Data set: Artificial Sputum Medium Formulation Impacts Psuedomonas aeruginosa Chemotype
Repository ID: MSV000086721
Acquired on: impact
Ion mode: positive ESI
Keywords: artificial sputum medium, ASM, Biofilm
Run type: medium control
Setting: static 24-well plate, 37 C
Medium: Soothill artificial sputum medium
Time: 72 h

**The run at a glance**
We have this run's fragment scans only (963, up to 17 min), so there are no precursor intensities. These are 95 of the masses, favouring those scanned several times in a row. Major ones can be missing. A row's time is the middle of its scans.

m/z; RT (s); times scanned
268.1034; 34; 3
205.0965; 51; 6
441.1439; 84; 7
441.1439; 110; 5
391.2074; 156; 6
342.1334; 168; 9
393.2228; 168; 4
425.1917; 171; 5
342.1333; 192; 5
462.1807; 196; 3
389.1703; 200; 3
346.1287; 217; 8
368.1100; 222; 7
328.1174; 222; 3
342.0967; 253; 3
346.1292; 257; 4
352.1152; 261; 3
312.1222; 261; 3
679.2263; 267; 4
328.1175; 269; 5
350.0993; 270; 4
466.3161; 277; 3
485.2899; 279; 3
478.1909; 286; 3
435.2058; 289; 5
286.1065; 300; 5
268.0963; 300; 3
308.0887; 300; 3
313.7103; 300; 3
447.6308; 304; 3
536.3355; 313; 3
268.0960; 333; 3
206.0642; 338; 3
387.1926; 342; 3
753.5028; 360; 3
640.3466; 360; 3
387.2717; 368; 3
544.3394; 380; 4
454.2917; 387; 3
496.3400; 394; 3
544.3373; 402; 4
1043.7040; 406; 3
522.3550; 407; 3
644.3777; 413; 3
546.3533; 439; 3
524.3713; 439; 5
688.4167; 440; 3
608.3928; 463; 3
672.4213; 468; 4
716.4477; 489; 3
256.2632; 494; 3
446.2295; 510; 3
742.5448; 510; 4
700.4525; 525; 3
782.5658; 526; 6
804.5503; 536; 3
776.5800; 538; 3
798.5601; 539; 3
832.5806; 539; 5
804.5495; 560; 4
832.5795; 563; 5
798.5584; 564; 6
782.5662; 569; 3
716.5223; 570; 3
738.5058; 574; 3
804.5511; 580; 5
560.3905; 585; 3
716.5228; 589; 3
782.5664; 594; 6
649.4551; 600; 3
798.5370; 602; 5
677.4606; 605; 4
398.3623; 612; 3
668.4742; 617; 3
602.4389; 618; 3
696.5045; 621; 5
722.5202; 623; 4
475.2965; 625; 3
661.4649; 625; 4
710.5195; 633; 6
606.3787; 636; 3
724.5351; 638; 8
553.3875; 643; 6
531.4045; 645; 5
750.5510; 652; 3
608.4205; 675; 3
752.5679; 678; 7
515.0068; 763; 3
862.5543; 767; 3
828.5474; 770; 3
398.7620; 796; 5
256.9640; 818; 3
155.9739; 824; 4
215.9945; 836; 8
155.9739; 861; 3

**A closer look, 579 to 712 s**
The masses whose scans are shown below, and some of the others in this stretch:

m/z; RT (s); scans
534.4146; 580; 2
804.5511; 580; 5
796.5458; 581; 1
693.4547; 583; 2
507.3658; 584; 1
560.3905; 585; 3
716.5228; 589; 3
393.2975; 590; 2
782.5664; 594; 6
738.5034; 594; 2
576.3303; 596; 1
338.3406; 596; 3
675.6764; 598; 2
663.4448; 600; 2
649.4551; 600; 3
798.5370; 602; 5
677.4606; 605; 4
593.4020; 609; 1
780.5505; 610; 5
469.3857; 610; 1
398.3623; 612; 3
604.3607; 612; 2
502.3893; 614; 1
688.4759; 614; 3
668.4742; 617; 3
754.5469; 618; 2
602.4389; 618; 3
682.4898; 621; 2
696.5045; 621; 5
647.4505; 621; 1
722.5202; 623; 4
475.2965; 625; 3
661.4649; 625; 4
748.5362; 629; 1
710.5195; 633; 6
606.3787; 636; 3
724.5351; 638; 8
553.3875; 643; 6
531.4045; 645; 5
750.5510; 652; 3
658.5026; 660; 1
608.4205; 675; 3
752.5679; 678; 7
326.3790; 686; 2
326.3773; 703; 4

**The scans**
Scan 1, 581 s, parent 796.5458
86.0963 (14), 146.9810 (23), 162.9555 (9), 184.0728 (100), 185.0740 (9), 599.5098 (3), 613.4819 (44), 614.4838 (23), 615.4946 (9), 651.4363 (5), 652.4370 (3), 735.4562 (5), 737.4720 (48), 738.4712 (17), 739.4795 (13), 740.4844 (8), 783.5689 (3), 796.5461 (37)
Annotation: Tentative composition C42H80NNaO9P+.
Peak assignments:
- m/z 86.0963 C5H12N+
- m/z 146.9810 C2H5NaO4P+
- m/z 651.4363 C35H65NaO7P+
- m/z 737.4720 C39H71NaO9P+ (loss of C3H9N)
- m/z 738.4712 C38H70NNaO9P+ (loss of C4H10)
- m/z 740.4844 C38H72NNaO9P+ (loss of C4H8)
- m/z 796.5461 precursor

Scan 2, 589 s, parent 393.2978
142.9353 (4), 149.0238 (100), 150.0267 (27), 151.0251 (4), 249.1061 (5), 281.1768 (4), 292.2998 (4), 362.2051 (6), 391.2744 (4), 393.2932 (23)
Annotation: Composition C22H42NaO4+; not identified further. A better scan would help confirm this.

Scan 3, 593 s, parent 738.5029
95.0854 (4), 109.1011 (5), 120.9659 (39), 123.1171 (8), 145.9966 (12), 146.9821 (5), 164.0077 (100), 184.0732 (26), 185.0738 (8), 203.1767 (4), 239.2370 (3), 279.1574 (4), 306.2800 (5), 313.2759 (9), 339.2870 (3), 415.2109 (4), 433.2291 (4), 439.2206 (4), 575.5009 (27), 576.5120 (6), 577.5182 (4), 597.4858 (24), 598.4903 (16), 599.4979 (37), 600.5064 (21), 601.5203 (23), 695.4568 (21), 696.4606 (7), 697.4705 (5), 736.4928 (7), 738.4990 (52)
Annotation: Mass differences fit C2H8NO4P to 597.4858. Fragments with one fitting formula: 123.1171 C9H15+, 109.1011 C8H13+.

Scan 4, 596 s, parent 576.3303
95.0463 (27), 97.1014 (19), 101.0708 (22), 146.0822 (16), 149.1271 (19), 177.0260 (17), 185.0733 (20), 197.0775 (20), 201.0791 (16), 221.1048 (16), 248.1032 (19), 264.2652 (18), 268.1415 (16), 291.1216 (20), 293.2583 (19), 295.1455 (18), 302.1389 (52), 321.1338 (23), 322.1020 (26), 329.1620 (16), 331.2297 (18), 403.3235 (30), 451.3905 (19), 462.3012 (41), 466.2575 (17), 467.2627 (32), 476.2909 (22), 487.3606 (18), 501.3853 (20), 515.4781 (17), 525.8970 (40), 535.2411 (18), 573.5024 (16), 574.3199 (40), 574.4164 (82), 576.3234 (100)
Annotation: Fragments with one fitting formula: 101.0708 C4H9N2O+, 97.1014 C7H13+.

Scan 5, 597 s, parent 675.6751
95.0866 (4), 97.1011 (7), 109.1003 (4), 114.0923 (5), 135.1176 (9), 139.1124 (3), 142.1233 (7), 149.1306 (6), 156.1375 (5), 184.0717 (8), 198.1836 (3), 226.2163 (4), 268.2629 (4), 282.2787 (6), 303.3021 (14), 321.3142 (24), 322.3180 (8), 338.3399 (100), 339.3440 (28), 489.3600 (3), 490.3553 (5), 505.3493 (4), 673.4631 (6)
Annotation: Composition C44H87N2O2+; not identified further. A better scan would help confirm this.
Peak assignments:
- m/z 97.1011 C7H13+
- m/z 135.1176 C10H15+
- m/z 142.1233 C8H16NO+
- m/z 156.1375 C9H18NO+
- m/z 226.2163 C14H28NO+
- m/z 282.2787 C18H36NO+
- m/z 321.3142 C22H41O+
- m/z 338.3399 C22H44NO+

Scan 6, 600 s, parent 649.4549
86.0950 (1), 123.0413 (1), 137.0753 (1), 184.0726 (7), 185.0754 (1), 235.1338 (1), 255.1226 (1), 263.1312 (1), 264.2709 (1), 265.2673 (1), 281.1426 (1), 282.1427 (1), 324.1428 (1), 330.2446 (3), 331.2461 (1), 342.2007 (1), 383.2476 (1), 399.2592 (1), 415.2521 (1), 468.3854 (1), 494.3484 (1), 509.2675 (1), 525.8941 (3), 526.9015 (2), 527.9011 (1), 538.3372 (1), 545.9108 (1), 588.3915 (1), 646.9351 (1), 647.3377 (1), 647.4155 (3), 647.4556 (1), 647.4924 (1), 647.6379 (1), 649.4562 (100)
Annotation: Tentative composition C33H66N2O8P+.

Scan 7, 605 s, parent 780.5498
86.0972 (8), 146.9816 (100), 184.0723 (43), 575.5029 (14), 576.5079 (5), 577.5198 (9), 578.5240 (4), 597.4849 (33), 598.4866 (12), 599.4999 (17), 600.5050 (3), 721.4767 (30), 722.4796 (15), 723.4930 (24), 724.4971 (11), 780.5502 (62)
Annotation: Likely formula C42H80NO8P ([M+Na]+, ion C42H80NNaO8P+). Class: Glycerophospholipids.
Peak assignments:
- m/z 86.0972 C5H12N+
- m/z 146.9816 C2H5NaO4P+
- m/z 577.5198 C37H69O4+
- m/z 721.4767 C39H71NaO8P+ (loss of C3H9N)
- m/z 723.4930 C39H73NaO8P+ (loss of C3H7N)
- m/z 780.5502 precursor

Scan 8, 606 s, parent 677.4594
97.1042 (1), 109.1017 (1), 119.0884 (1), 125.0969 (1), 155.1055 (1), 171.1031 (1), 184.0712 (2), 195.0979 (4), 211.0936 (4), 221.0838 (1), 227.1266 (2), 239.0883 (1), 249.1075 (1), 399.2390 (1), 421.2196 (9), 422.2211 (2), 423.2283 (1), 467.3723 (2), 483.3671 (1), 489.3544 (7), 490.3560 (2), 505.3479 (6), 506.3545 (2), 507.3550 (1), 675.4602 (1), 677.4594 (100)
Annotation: Tentative composition C37H66NaO9+.
Peak assignments:
- m/z 109.1017 C8H13+
- m/z 125.0969 C8H13O+
- m/z 155.1055 C9H15O2+
- m/z 211.0936 C9H16NaO4+
- m/z 227.1266 C12H19O4+
- m/z 239.0883 C10H16NaO5+
- m/z 399.2390 C21H35O7+
- m/z 421.2196 C21H34NaO7+
- m/z 489.3544 C28H50NaO5+
- m/z 505.3479 C28H50NaO6+
- m/z 677.4594 precursor

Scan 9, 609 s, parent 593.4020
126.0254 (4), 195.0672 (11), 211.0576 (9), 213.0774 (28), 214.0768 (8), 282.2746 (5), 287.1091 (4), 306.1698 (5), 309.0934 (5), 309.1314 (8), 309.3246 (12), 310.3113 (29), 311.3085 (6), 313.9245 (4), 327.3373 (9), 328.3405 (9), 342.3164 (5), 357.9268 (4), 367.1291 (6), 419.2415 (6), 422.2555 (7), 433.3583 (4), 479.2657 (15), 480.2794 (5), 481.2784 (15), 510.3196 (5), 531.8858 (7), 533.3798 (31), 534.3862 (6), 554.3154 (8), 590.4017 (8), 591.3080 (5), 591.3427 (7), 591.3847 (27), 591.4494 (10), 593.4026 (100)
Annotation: Tentative composition C32H58NaO8+. A better scan would help confirm this.

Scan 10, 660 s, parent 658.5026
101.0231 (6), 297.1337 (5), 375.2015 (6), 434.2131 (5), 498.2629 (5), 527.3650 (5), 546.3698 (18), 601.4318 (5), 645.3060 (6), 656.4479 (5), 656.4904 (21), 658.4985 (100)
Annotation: Formula candidates: C40H68NO6+ 0.13. Fragments with one fitting formula: 101.0231 C4H5O3+.

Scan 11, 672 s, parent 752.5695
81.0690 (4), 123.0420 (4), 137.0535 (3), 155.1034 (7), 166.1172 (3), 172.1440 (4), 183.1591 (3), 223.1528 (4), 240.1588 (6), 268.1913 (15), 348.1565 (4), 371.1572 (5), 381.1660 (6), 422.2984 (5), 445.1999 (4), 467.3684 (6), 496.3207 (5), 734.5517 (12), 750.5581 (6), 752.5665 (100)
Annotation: Fragments with one fitting formula: 172.1440 C8H18N3O+, 81.0690 C6H9+.

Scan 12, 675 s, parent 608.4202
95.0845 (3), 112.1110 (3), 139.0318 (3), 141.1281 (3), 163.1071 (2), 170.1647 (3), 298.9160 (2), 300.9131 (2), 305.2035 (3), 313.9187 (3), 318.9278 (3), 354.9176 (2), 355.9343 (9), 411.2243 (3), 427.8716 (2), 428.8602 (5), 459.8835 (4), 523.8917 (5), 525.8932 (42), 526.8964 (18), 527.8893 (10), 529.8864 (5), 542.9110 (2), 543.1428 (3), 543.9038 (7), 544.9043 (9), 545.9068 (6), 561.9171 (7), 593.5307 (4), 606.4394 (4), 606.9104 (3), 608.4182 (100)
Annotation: Tentative composition C36H60NNaO3P+. Another ion of the same compound would help confirm this.

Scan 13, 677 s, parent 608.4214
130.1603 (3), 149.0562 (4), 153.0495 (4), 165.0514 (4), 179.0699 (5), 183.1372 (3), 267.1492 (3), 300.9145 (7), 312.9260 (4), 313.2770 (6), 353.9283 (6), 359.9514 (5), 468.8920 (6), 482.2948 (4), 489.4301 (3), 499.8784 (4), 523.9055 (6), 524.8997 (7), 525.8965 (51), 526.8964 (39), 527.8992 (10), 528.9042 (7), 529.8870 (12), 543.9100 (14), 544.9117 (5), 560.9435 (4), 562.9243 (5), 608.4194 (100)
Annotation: Tentative composition C36H60NNaO3P+. Another ion of the same compound would help confirm this. Much of the strong signal is not assigned to this ion.

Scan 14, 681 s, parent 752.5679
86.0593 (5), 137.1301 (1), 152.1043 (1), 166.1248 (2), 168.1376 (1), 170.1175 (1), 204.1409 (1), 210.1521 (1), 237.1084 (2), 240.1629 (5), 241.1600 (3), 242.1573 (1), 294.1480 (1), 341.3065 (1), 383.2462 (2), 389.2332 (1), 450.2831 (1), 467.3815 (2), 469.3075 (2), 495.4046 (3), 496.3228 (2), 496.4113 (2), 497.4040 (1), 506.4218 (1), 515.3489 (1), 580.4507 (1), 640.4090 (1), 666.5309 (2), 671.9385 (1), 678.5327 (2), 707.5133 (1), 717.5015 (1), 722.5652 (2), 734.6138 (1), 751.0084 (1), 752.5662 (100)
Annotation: Fragments with one fitting formula: 170.1175 C9H16NO2+, 86.0593 C4H8NO+.

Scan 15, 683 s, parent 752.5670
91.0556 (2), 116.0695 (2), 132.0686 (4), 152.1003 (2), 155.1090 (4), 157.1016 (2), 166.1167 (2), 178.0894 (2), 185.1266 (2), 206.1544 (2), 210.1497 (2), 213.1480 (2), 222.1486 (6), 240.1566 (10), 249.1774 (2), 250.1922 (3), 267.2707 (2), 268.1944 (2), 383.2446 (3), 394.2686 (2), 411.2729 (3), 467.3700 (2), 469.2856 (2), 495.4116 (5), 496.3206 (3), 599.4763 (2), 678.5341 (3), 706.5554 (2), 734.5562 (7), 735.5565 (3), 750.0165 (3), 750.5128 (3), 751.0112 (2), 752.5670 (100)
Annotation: Mass differences fit H2O to 734.5562. Fragments with one fitting formula: 157.1016 C12H13+.

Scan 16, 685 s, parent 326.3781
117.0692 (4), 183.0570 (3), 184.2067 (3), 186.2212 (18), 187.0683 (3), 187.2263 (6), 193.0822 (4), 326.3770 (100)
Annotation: [M]+ of C22H48N; probably Didecyl-dimethylammonium, CCCCCCCCCC[N+](C)(C)CCCCCCCCCC or a near isomer.
Peak assignments:
- m/z 184.2067 C12H26N+
- m/z 186.2212 C12H28N+
- m/z 326.3770 precursor

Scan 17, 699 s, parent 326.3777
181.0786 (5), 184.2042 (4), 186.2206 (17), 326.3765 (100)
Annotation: [M]+ of C22H48N; probably Didecyl-dimethylammonium, CCCCCCCCCC[N+](C)(C)CCCCCCCCCC or a near isomer. Class: Organonitrogen compounds.
Peak assignments:
- m/z 186.2206 C12H28N+
- m/z 326.3765 precursor

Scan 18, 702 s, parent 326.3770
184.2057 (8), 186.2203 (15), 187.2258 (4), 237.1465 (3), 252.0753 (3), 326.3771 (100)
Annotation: [M]+ of C22H48N; a weak lead is Didecyl-dimethylammonium, CCCCCCCCCC[N+](C)(C)CCCCCCCCCC or something close to it.

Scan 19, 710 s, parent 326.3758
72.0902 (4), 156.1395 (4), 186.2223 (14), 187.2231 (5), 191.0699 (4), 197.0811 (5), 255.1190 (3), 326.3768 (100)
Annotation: Composition C22H48N+; not identified further. A better scan would help confirm this.

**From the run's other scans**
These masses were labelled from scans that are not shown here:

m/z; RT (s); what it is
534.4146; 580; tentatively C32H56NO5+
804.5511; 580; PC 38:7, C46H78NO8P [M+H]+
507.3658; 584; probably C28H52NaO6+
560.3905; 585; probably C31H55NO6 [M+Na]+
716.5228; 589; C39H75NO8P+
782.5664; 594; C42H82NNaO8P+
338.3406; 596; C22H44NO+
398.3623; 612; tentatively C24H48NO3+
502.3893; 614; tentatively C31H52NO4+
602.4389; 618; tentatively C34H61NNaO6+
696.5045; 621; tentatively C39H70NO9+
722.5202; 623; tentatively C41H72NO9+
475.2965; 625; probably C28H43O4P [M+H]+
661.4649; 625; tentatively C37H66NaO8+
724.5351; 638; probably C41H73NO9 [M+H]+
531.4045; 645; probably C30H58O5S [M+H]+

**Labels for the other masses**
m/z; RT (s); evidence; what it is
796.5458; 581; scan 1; tentatively C42H80NNaO9P+
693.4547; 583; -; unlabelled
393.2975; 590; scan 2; probably C22H42NaO4+
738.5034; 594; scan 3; unlabelled
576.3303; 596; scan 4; unlabelled
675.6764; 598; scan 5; probably C44H87N2O2+
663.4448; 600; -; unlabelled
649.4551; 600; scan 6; tentatively C33H66N2O8P+
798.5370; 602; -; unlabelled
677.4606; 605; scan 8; tentatively C37H66NaO9+
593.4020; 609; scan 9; tentatively C32H58NaO8+
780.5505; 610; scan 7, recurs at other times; probably C42H80NO8P [M+Na]+ (perhaps background, or a peak's tail)
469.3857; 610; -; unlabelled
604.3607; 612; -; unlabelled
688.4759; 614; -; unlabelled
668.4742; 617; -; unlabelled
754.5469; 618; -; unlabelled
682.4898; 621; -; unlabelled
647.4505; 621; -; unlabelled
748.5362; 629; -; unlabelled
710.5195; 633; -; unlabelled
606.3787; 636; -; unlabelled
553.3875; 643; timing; probably [M+Na]+ of the molecule that gives 531.4045 (C30H58O5S)
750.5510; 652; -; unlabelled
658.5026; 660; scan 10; unlabelled
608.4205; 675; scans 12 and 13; tentatively C36H60NNaO3P+
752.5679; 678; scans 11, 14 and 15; unlabelled
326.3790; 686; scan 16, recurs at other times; likely Didecyl-dimethylammonium or an isomer, C22H48N [M]+, usually a lab contaminant (perhaps background, or a peak's tail)
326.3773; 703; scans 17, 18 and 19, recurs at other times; likely Didecyl-dimethylammonium or an isomer, C22H48N [M]+, usually a lab contaminant (perhaps background, or a peak's tail)

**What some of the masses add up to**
- At 645 s, 2 masses probably come from one molecule, C30H58O5S: 531.4045 [M+H]+ and 553.3875 [M+Na]+.